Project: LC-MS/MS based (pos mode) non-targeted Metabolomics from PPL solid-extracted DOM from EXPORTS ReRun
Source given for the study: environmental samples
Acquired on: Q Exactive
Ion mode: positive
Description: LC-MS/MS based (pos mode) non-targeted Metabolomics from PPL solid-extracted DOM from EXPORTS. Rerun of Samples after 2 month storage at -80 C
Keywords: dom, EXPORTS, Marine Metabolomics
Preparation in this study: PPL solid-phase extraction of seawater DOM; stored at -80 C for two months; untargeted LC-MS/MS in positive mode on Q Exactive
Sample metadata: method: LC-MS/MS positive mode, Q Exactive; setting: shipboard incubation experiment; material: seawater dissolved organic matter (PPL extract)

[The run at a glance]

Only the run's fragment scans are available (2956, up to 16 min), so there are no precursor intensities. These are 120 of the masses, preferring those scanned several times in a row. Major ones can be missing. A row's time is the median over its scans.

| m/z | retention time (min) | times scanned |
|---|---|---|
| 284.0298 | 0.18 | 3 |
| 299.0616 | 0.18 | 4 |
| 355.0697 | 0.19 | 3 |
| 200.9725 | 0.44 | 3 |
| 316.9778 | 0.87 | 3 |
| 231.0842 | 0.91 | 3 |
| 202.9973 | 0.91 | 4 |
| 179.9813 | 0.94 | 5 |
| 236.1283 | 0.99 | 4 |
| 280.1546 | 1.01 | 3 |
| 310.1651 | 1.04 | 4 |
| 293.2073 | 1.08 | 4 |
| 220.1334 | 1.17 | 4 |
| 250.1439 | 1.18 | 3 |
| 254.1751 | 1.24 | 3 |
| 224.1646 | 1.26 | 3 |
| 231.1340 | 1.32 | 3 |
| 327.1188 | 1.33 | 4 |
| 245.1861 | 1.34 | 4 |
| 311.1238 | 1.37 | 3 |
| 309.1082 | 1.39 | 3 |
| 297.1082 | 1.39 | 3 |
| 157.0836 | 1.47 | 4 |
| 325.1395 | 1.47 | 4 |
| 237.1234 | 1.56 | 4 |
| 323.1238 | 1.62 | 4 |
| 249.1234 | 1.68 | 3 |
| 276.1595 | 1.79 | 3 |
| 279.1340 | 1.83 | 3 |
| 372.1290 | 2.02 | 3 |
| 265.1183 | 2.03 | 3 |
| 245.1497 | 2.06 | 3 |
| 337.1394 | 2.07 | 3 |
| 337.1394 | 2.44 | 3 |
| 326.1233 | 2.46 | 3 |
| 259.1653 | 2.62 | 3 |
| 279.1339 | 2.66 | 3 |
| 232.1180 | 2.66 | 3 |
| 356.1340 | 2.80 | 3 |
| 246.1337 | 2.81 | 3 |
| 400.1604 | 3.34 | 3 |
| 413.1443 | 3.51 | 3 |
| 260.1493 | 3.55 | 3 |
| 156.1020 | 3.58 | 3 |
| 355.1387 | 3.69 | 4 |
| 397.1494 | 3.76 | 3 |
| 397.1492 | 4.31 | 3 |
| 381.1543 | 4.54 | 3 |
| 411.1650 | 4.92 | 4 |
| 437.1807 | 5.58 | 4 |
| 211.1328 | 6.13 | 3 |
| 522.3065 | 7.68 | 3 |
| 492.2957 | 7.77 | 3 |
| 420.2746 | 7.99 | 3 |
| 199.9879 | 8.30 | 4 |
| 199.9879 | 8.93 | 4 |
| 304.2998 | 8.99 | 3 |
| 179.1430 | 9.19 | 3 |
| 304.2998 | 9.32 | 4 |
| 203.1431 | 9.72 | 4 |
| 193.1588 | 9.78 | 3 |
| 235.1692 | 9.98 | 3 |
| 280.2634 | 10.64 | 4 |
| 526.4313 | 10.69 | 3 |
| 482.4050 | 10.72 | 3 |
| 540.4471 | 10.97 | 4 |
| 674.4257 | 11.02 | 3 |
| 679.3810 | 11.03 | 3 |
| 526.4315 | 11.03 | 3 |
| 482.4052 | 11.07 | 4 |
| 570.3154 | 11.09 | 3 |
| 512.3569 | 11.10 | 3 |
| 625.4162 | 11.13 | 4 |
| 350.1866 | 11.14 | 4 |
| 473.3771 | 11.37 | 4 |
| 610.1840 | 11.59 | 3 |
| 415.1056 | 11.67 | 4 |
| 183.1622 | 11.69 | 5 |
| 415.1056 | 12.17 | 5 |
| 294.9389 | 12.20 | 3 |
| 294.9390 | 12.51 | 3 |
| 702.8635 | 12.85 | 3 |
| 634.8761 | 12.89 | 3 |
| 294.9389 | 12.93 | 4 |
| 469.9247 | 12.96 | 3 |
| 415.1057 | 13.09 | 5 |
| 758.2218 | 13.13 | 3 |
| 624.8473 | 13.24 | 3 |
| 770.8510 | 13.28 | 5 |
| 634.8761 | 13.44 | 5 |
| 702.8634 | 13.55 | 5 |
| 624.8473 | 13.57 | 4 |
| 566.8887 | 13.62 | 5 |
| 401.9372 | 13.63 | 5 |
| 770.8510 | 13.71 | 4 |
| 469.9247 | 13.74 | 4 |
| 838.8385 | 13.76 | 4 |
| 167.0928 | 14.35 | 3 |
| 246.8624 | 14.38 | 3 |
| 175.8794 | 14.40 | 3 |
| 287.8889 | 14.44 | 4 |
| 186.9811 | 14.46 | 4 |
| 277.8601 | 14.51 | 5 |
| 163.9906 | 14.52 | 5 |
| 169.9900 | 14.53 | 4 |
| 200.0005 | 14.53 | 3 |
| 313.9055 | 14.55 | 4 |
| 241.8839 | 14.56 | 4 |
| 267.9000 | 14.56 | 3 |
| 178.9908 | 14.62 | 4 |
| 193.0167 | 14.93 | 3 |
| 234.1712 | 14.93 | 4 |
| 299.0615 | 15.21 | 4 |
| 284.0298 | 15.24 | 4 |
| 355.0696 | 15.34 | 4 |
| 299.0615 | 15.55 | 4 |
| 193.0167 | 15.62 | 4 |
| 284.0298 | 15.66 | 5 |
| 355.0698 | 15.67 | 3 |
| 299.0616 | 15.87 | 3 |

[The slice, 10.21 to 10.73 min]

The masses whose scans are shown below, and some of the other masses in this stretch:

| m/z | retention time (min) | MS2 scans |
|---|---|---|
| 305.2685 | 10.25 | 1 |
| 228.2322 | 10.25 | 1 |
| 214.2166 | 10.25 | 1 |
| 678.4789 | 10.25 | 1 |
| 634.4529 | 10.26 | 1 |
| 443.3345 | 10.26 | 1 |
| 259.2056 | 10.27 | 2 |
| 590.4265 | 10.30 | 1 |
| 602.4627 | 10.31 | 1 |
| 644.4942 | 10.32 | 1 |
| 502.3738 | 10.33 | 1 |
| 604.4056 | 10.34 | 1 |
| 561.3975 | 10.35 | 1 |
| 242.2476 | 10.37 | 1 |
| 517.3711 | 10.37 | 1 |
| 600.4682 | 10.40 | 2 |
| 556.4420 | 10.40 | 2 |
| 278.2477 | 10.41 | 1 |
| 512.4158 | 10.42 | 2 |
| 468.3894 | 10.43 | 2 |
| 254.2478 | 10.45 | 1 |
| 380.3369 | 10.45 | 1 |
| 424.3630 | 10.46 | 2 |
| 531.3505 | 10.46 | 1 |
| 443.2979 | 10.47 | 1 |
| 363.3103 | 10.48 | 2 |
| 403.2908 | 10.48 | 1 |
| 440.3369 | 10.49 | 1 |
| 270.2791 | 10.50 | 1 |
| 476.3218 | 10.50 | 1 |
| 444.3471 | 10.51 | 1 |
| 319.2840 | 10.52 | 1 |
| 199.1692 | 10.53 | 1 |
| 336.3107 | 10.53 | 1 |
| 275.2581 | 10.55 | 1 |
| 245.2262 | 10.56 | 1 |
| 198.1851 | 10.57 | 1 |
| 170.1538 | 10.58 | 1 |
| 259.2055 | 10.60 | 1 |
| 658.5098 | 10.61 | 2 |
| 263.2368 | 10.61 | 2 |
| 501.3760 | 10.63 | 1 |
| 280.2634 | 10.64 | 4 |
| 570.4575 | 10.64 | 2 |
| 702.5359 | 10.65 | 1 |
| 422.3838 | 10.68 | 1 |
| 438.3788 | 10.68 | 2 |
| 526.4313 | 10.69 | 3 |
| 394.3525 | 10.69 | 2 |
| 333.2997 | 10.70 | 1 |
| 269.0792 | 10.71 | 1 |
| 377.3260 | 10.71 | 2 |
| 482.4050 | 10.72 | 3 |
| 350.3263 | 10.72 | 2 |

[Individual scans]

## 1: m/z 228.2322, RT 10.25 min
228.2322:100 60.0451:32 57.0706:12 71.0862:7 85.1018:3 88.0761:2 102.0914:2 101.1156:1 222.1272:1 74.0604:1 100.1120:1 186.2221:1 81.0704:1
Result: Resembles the [M+H]+ spectrum of 1-Dodecyl-2-pyrrolidinone (CCCCCCCCCCCCN1CCCC1=O, m/z 254.2478); the precursor differs by -C2H2. That gives C14H29NO ([M+H]+). Reads as C2H2 fewer. The link is tentative.
Fragment ions:
  57.0706: C4H9+
  60.0451: C2H6NO+
  71.0862: C5H11+
  85.1018: C6H13+
  88.0761: C4H10NO+
  102.0914: C5H12NO+
  228.2322: precursor

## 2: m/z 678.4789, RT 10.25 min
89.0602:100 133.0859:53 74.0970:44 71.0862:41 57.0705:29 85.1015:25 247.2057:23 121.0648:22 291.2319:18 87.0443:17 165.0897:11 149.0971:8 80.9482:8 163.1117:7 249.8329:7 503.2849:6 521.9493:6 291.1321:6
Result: Composition C35H68NO11+; not identified further. Estimated probability 0.99.
Fragment ions:
  57.0705: C4H9+
  71.0862: C5H11+
  85.1015: C6H13+
  87.0443: C4H7O2+
  89.0602: C4H9O2+
  121.0648: C8H9O+
  133.0859: C6H13O3+
  149.0971: C10H13O+
  163.1117: C11H15O+
  247.2057: C17H27O+
  291.2319: C19H31O2+

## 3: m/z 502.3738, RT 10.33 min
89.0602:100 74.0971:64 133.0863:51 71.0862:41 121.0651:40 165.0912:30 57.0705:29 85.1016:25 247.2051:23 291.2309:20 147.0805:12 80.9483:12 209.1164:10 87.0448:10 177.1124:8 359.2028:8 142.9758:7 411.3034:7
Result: Composition C27H52NO7+; not identified further. Estimated probability 1.00. Class: Benzene and substituted derivatives.
Fragment ions:
  57.0705: C4H9+
  71.0862: C5H11+
  85.1016: C6H13+
  87.0448: C4H7O2+
  121.0651: C8H9O+
  147.0805: C10H11O+
  165.0912: C10H13O2+

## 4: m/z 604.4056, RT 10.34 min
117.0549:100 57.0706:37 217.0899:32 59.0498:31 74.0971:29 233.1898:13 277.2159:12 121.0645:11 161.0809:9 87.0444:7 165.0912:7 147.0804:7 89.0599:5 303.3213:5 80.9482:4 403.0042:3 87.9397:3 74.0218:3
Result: Composition C31H58NO10+; not identified further. Estimated probability 1.00.
Fragment ions:
  57.0706: C4H9+
  59.0498: C3H7O+
  87.0444: C4H7O2+
  89.0599: C4H9O2+
  117.0549: C5H9O3+
  121.0645: C8H9O+
  147.0804: C10H11O+
  161.0809: C7H13O4+
  165.0912: C10H13O2+
  217.0899: C16H11N+•
  233.1898: C16H25O+

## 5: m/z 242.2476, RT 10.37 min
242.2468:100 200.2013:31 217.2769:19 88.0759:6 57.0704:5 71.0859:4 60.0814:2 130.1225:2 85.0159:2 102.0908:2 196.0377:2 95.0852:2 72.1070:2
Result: Losses from the precursor: C3H6 to 200.2013. By mass alone: 88.0759 C4H10NO+, 71.0859 C5H11+, 60.0814 C3H10N+, 57.0704 C4H9+. Formula: undetermined. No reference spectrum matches.

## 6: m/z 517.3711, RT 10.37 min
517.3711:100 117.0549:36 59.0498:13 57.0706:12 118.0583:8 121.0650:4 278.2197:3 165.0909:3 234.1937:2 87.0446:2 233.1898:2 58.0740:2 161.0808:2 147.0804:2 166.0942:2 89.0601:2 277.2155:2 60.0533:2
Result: Tentatively Dodecylheptaglycol, CCCCCCCCCCCCOCCOCCOCCOCCOCCOCCOCCO or a related isomer (C26H54O8, [M+Na]+). Estimated probability 0.52. Class: Organooxygen compounds. Another ion of the same compound would help confirm this.
Fragment ions:
  57.0706: C4H9+
  59.0498: C3H7O+
  87.0446: C4H7O2+
  89.0601: C4H9O2+
  117.0549: C5H9O3+
  121.0650: C8H9O+
  147.0804: C10H11O+
  161.0808: C7H13O4+
  165.0909: C10H13O2+
  233.1898: C16H25O+
  517.3711: precursor

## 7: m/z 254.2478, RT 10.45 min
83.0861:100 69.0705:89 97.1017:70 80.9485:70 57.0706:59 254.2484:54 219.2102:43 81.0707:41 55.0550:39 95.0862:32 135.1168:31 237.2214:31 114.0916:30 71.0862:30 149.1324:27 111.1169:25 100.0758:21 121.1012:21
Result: Composition C16H32NO+; not identified further. Estimated probability 1.00.
Fragment ions:
  55.0550: C4H7+
  57.0706: C4H9+
  69.0705: C5H9+
  71.0862: C5H11+
  81.0707: C6H9+
  83.0861: C6H11+
  95.0862: C7H11+
  97.1017: C7H13+
  100.0758: C5H10NO+
  111.1169: C8H15+
  114.0916: C6H12NO+
  121.1012: C9H13+
  135.1168: C10H15+
  237.2214: C16H29O+ loss of NH3
  254.2484: precursor

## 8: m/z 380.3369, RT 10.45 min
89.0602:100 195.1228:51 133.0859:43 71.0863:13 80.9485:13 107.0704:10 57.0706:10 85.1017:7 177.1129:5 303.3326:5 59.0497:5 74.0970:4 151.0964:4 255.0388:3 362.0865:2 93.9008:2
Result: Likely 3,6,9,12-Tetraoxatetracosan-1-ol, CCCCCCCCCCCCOCCOCCOCCOCCO or a close isomer (C20H42O5, [M+NH4]+). Estimated probability 0.79. Class: Organooxygen compounds.
Fragment ions:
  57.0706: C4H9+
  59.0497: C3H7O+
  71.0863: C5H11+
  85.1017: C6H13+
  107.0704: C4H11O3+
  195.1228: C8H19O5+

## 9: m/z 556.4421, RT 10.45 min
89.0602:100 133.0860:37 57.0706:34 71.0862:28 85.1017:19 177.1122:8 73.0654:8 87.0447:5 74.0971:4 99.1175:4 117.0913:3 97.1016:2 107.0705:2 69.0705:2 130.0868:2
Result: Likely Octaethylene glycol monododecyl ether, CCCCCCCCCCCCOCCOCCOCCOCCOCCOCCOCCOCCO or a close isomer (C28H58O9, [M+NH4]+). Estimated probability 0.74. Class: Organooxygen compounds.
Fragment ions:
  57.0706: C4H9+
  71.0862: C5H11+
  73.0654: C4H9O+
  85.1017: C6H13+
  87.0447: C4H7O2+
  89.0602: C4H9O2+
  133.0860: C6H13O3+
  177.1122: C8H17O4+

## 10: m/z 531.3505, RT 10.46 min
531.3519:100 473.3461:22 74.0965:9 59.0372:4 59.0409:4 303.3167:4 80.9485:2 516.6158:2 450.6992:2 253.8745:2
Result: Composition C26H52NaO9+; not identified further. Another ion of the same compound would help confirm this.

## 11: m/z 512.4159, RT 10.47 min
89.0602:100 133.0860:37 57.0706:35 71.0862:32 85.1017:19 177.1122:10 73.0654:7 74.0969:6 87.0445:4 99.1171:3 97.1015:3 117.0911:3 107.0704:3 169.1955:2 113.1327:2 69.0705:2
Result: Comes out with scan 6, and together they fit one molecule, C26H54O8, as [M+Na]+ there and [M+NH4]+ here. So this ion is probably C26H58NO8+.
Fragment ions:
  57.0706: C4H9+
  71.0862: C5H11+
  73.0654: C4H9O+
  85.1017: C6H13+
  89.0602: C4H9O2+
  133.0860: C6H13O3+
  177.1122: C8H17O4+

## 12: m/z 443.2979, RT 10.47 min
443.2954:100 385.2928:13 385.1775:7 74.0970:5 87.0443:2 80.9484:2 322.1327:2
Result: By mass alone: 87.0443 C4H7O2+, 74.0970 C4H12N+. Formula: undetermined. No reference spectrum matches.

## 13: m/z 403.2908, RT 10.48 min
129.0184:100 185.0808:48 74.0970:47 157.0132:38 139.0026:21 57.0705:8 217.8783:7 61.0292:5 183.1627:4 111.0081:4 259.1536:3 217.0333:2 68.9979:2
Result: By mass alone: 74.0970 C4H12N+, 57.0705 C4H9+. Formula: undetermined. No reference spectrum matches.

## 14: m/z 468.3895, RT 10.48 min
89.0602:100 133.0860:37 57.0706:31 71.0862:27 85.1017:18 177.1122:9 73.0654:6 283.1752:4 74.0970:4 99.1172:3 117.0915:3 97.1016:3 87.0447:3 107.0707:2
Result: Tentatively Hexaethylene glycol monododecyl ether, CCCCCCCCCCCCOCCOCCOCCOCCOCCOCCO or a related isomer (C24H50O7, [M+NH4]+). Estimated probability 0.57. Class: Organooxygen compounds.
Fragment ions:
  57.0706: C4H9+
  71.0862: C5H11+
  73.0654: C4H9O+
  85.1017: C6H13+
  283.1752: C12H27O7+

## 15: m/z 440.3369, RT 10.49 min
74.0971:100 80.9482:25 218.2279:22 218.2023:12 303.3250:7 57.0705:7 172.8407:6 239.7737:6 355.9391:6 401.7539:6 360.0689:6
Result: By mass alone: 74.0971 C4H12N+, 57.0705 C4H9+. Candidate ion formulas, none certain: C25H46NO5+ 0.38. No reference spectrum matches.

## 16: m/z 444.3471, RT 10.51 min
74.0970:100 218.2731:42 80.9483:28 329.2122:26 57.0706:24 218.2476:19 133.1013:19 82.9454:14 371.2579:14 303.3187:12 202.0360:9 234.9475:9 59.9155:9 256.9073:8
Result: By mass alone: 133.1013 C10H13+, 74.0970 C4H12N+. Formula: undetermined. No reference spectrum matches.

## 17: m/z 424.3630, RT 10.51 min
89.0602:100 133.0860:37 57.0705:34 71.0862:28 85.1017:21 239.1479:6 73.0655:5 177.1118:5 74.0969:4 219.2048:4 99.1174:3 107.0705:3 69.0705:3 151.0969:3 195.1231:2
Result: Tentatively Laureth-5, CCCCCCCCCCCCOCCOCCOCCOCCOCCO or a related isomer (C22H46O6, [M+NH4]+). Estimated probability 0.69. Class: Organooxygen compounds.
Fragment ions:
  57.0705: C4H9+
  71.0862: C5H11+
  73.0655: C4H9O+
  85.1017: C6H13+

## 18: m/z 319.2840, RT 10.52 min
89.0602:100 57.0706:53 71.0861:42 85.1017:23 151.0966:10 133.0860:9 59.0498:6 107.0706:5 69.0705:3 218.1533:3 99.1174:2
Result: Level 2: Triethylene Glycol Monododecyl Ether | C18H38O4 | [M+H]+ | CCCCCCCCCCCCOCCOCCOCCO The spectrum does not place double bonds or branches.
Fragment ions:
  57.0706: C4H9+
  71.0861: C5H11+
  85.1017: C6H13+
  99.1174: C7H15+
  107.0706: C4H11O3+
  151.0966: C6H15O4+

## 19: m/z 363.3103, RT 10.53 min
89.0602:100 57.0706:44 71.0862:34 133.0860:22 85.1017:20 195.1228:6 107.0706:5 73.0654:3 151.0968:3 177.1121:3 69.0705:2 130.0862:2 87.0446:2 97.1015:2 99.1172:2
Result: Comes out with scan 8, and the two masses fit one molecule, C20H42O5, as [M+NH4]+ there and [M+H]+ here. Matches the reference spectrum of 3,6,9,12-Tetraoxatetracosan-1-ol. Formula C20H42O5, ion [M+H]+, structure CCCCCCCCCCCCOCCOCCOCCOCCO. Branching and double-bond position are not determined by this spectrum.
Fragment ions:
  57.0706: C4H9+
  69.0705: C5H9+
  71.0862: C5H11+
  73.0654: C4H9O+
  85.1017: C6H13+
  87.0446: C4H7O2+
  97.1015: C7H13+
  99.1172: C7H15+
  107.0706: C4H11O3+
  151.0968: C6H15O4+
  195.1228: C8H19O5+

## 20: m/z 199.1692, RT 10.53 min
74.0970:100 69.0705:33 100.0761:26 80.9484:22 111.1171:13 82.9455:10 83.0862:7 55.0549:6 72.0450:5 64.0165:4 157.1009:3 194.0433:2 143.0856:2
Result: Composition C12H23O2+; not identified further. Some main peaks are unassigned, so the spectrum may be mixed.

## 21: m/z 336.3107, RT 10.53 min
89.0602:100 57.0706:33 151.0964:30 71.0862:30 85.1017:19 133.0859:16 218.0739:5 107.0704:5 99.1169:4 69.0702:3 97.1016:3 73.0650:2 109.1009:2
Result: Comes out with scan 18, and the two masses fit one molecule, C18H38O4, as [M+H]+ there and [M+NH4]+ here. Likely Triethylene Glycol Monododecyl Ether, CCCCCCCCCCCCOCCOCCOCCO or a close isomer (C18H38O4, [M+NH4]+). Estimated probability 0.78.
Fragment ions:
  57.0706: C4H9+
  71.0862: C5H11+
  85.1017: C6H13+
  107.0704: C4H11O3+
  151.0964: C6H15O4+

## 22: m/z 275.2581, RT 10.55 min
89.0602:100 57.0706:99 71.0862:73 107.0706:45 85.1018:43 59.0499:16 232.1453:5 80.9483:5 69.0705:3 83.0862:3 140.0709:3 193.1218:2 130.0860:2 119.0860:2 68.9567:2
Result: Likely 2-(2-dodecoxyethoxy)ethanol, CCCCCCCCCCCCOCCOCCO or a close isomer (C16H34O3, [M+H]+). Estimated probability 0.77.
Fragment ions:
  57.0706: C4H9+
  59.0499: C3H7O+
  71.0862: C5H11+
  85.1018: C6H13+
  107.0706: C4H11O3+

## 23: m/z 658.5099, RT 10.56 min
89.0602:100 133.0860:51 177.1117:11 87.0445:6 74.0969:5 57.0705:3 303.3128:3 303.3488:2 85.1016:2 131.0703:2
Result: C33H72NO11+; most likely C33H68O11 as [M+NH4]+. No structure assigned. Estimated probability 0.77. Class: Organooxygen compounds.
Fragment ions:
  87.0445: C4H7O2+
  89.0602: C4H9O2+
  133.0860: C6H13O3+
  177.1117: C8H17O4+
Structure candidates for C33H68O11 [M+NH4]+, most likely first:
  C13-Alcohol-10-ethoxylate, CCCCCCCCCCCCCOCCOCCOCCOCCOCCOCCOCCOCCOCCOCCO: 23%
  CCCCCCCCCCCC(C)OCCOCCOCCOCCOCCOCCOCCOCCOCCOCCO: 20%
  CC(C)CCCCCCCCCCOCCOCCOCCOCCOCCOCCOCCOCCOCCOCCO: 5%
  something else: 52%

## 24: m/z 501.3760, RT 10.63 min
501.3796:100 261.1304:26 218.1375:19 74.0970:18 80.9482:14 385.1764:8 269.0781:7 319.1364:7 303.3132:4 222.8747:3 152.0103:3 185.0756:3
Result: C26H54NaO7+; most likely C26H54O7 as [M+Na]+. No structure assigned.

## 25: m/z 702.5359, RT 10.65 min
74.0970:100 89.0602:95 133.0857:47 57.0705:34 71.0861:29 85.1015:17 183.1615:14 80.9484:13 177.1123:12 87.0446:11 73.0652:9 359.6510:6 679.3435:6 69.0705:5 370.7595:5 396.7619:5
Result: Best ion formula, uncertain: C35H76NO12+. Estimated probability 0.50.
Fragment ions:
  57.0705: C4H9+
  69.0705: C5H9+
  71.0861: C5H11+
  73.0652: C4H9O+
  85.1015: C6H13+
  87.0446: C4H7O2+
  89.0602: C4H9O2+
  133.0857: C6H13O3+
  177.1123: C8H17O4+

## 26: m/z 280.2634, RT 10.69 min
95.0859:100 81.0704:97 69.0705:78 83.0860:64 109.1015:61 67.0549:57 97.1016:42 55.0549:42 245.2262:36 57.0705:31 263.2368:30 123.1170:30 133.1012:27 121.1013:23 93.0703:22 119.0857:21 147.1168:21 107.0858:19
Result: A weak lead: FA 18:2 amide, C18H33NO, [M+H]+. Estimated probability 0.66.
Fragment ions:
  55.0549: C4H7+
  57.0705: C4H9+
  67.0549: C5H7+
  69.0705: C5H9+
  81.0704: C6H9+
  83.0860: C6H11+
  93.0703: C7H9+
  95.0859: C7H11+
  97.1016: C7H13+
  107.0858: C8H11+
  109.1015: C8H13+
  119.0857: C9H11+
  121.1013: C9H13+
  123.1170: C9H15+
  133.1012: C10H13+
  147.1168: C11H15+
  245.2262: C18H29+ loss of H2O + NH3
  263.2368: C18H31O+ loss of NH3

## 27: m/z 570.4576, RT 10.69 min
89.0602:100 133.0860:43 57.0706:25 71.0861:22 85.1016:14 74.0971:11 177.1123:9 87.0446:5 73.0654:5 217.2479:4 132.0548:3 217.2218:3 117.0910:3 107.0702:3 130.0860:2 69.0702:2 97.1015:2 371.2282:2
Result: Tentatively CCCCCCCCCCCCCOCCOCCOCCOCCOCCOCCOCCOCCO or a related isomer (C29H60O9, [M+NH4]+). Estimated probability 0.52.
Fragment ions:
  57.0706: C4H9+
  71.0861: C5H11+
  73.0654: C4H9O+
  85.1016: C6H13+
  87.0446: C4H7O2+
  89.0602: C4H9O2+
  133.0860: C6H13O3+
  177.1123: C8H17O4+
Structure candidates for C29H60O9 [M+NH4]+, most likely first:
  CCCCCCCCCCCCCOCCOCCOCCOCCOCCOCCOCCOCCO: 41%
  CC(C)CCCCCCCCCCOCCOCCOCCOCCOCCOCCOCCOCCO: 10%
  something else: 49%

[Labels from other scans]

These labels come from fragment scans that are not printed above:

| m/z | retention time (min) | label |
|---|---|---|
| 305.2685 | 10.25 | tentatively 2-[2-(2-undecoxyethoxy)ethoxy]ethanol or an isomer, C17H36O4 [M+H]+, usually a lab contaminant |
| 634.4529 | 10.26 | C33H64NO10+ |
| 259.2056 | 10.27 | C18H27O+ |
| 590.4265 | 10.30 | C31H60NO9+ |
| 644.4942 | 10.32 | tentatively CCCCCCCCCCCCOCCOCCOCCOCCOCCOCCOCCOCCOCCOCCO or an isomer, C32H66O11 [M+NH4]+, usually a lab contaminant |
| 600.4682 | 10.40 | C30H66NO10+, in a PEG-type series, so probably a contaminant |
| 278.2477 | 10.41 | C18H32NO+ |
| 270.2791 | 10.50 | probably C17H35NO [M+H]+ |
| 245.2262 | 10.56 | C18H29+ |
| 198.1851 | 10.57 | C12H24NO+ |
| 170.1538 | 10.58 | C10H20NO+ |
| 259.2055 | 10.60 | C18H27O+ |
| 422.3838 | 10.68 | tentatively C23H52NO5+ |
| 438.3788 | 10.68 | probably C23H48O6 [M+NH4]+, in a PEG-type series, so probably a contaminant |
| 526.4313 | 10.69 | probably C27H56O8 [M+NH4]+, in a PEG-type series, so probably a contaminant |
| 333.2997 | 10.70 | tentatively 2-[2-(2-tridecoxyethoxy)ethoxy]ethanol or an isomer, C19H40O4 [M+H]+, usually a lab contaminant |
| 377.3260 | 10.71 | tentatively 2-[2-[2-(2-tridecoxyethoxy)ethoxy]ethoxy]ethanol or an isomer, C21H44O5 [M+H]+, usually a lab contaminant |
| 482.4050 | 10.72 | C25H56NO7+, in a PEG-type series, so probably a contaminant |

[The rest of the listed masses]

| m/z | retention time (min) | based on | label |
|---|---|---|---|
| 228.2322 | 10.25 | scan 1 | probably C14H29NO [M+H]+ |
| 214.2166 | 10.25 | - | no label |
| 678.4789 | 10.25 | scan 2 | C35H68NO11+ |
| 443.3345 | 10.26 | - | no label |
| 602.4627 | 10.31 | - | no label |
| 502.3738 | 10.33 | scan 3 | C27H52NO7+ |
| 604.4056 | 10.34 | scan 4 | C31H58NO10+ |
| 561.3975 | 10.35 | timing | probably [M+Na]+ of the molecule that gives 556.4420 (likely Octaethylene glycol monododecyl ether or an isomer), usually a lab contaminant |
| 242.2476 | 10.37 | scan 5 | no label |
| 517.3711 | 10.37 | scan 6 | tentatively Dodecylheptaglycol or an isomer, C26H54O8 [M+Na]+, usually a lab contaminant |
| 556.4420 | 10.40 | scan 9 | likely Octaethylene glycol monododecyl ether or an isomer, C28H58O9 [M+NH4]+, usually a lab contaminant |
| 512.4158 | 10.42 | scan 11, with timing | probably [M+NH4]+ of the molecule that gives 517.3711 (tentatively Dodecylheptaglycol or an isomer), usually a lab contaminant |
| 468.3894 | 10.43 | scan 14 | tentatively Hexaethylene glycol monododecyl ether or an isomer, C24H50O7 [M+NH4]+, usually a lab contaminant |
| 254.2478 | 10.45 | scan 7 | C16H32NO+ |
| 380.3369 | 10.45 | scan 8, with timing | probably [M+NH4]+ of the molecule that gives 363.3103 (putatively 3,6,9,12-Tetraoxatetracosan-1-ol or an isomer), usually a lab contaminant |
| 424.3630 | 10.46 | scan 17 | tentatively Laureth-5 or an isomer, C22H46O6 [M+NH4]+, usually a lab contaminant |
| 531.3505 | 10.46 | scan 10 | probably C26H52NaO9+ |
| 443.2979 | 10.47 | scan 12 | no label |
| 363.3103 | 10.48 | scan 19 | putatively 3,6,9,12-Tetraoxatetracosan-1-ol or an isomer, C20H42O5 [M+H]+, usually a lab contaminant |
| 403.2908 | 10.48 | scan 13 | no label |
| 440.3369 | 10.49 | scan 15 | no label |
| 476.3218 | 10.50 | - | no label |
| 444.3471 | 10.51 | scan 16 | no label |
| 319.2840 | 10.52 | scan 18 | putatively Triethylene Glycol Monododecyl Ether or an isomer, C18H38O4 [M+H]+, usually a lab contaminant |
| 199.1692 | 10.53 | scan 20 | probably C12H23O2+ (the spectrum may be mixed) |
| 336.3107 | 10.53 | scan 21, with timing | probably [M+NH4]+ of the molecule that gives 319.2840 (putatively Triethylene Glycol Monododecyl Ether or an isomer), usually a lab contaminant |
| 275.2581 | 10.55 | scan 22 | likely 2-(2-dodecoxyethoxy)ethanol or an isomer, C16H34O3 [M+H]+, usually a lab contaminant |
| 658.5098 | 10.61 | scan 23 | probably C33H68O11 [M+NH4]+ |
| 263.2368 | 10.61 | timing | probably [M+H-NH3]+ of the molecule that gives 280.2634 (tentatively FA 18:2 amide) |
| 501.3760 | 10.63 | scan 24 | probably C26H54O7 [M+Na]+ |
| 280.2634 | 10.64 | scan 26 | tentatively FA 18:2 amide, C18H33NO [M+H]+ |
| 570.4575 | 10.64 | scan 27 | tentatively CCCCCCCCCCCCCOCCOCCOCCOCCOCCOCCOCCOCCO or an isomer, C29H60O9 [M+NH4]+, usually a lab contaminant |
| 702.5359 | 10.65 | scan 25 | tentatively C35H76NO12+ |
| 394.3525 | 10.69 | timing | probably [M+NH4]+ of the molecule that gives 377.3260 (C21H44O5), usually a lab contaminant |
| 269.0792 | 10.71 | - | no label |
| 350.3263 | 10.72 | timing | probably [M+NH4]+ of the molecule that gives 333.2997 (tentatively 2-[2-(2-tridecoxyethoxy)ethoxy]ethanol or an isomer), usually a lab contaminant |

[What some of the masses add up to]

- At 10.37 min, 2 masses probably come from one molecule, tentatively Dodecylheptaglycol or an isomer (C26H54O8), usually a lab contaminant: 517.3711 [M+Na]+ and 512.4158 [M+NH4]+.
- At 10.40 min, 2 masses probably come from one molecule, likely Octaethylene glycol monododecyl ether or an isomer (C28H58O9), usually a lab contaminant: 556.4420 [M+NH4]+ and 561.3975 [M+Na]+.
- At 10.48 min, 2 masses probably come from one molecule, putatively 3,6,9,12-Tetraoxatetracosan-1-ol or an isomer (C20H42O5), usually a lab contaminant: 363.3103 [M+H]+ and 380.3369 [M+NH4]+.
- At 10.52 min, 2 masses probably come from one molecule, putatively Triethylene Glycol Monododecyl Ether or an isomer (C18H38O4), usually a lab contaminant: 319.2840 [M+H]+ and 336.3107 [M+NH4]+.
- At 10.64 min, 2 masses probably come from one molecule, tentatively FA 18:2 amide (C18H33NO): 280.2634 [M+H]+ and 263.2368 [M+H-NH3]+.
- At 10.70 min, 2 masses probably come from one molecule, tentatively 2-[2-(2-tridecoxyethoxy)ethoxy]ethanol or an isomer (C19H40O4), usually a lab contaminant: 333.2997 [M+H]+ and 350.3263 [M+NH4]+.
- At 10.71 min, 2 masses probably come from one molecule, tentatively 2-[2-[2-(2-tridecoxyethoxy)ethoxy]ethoxy]ethanol or an isomer (C21H44O5), usually a lab contaminant: 377.3260 [M+H]+ and 394.3525 [M+NH4]+.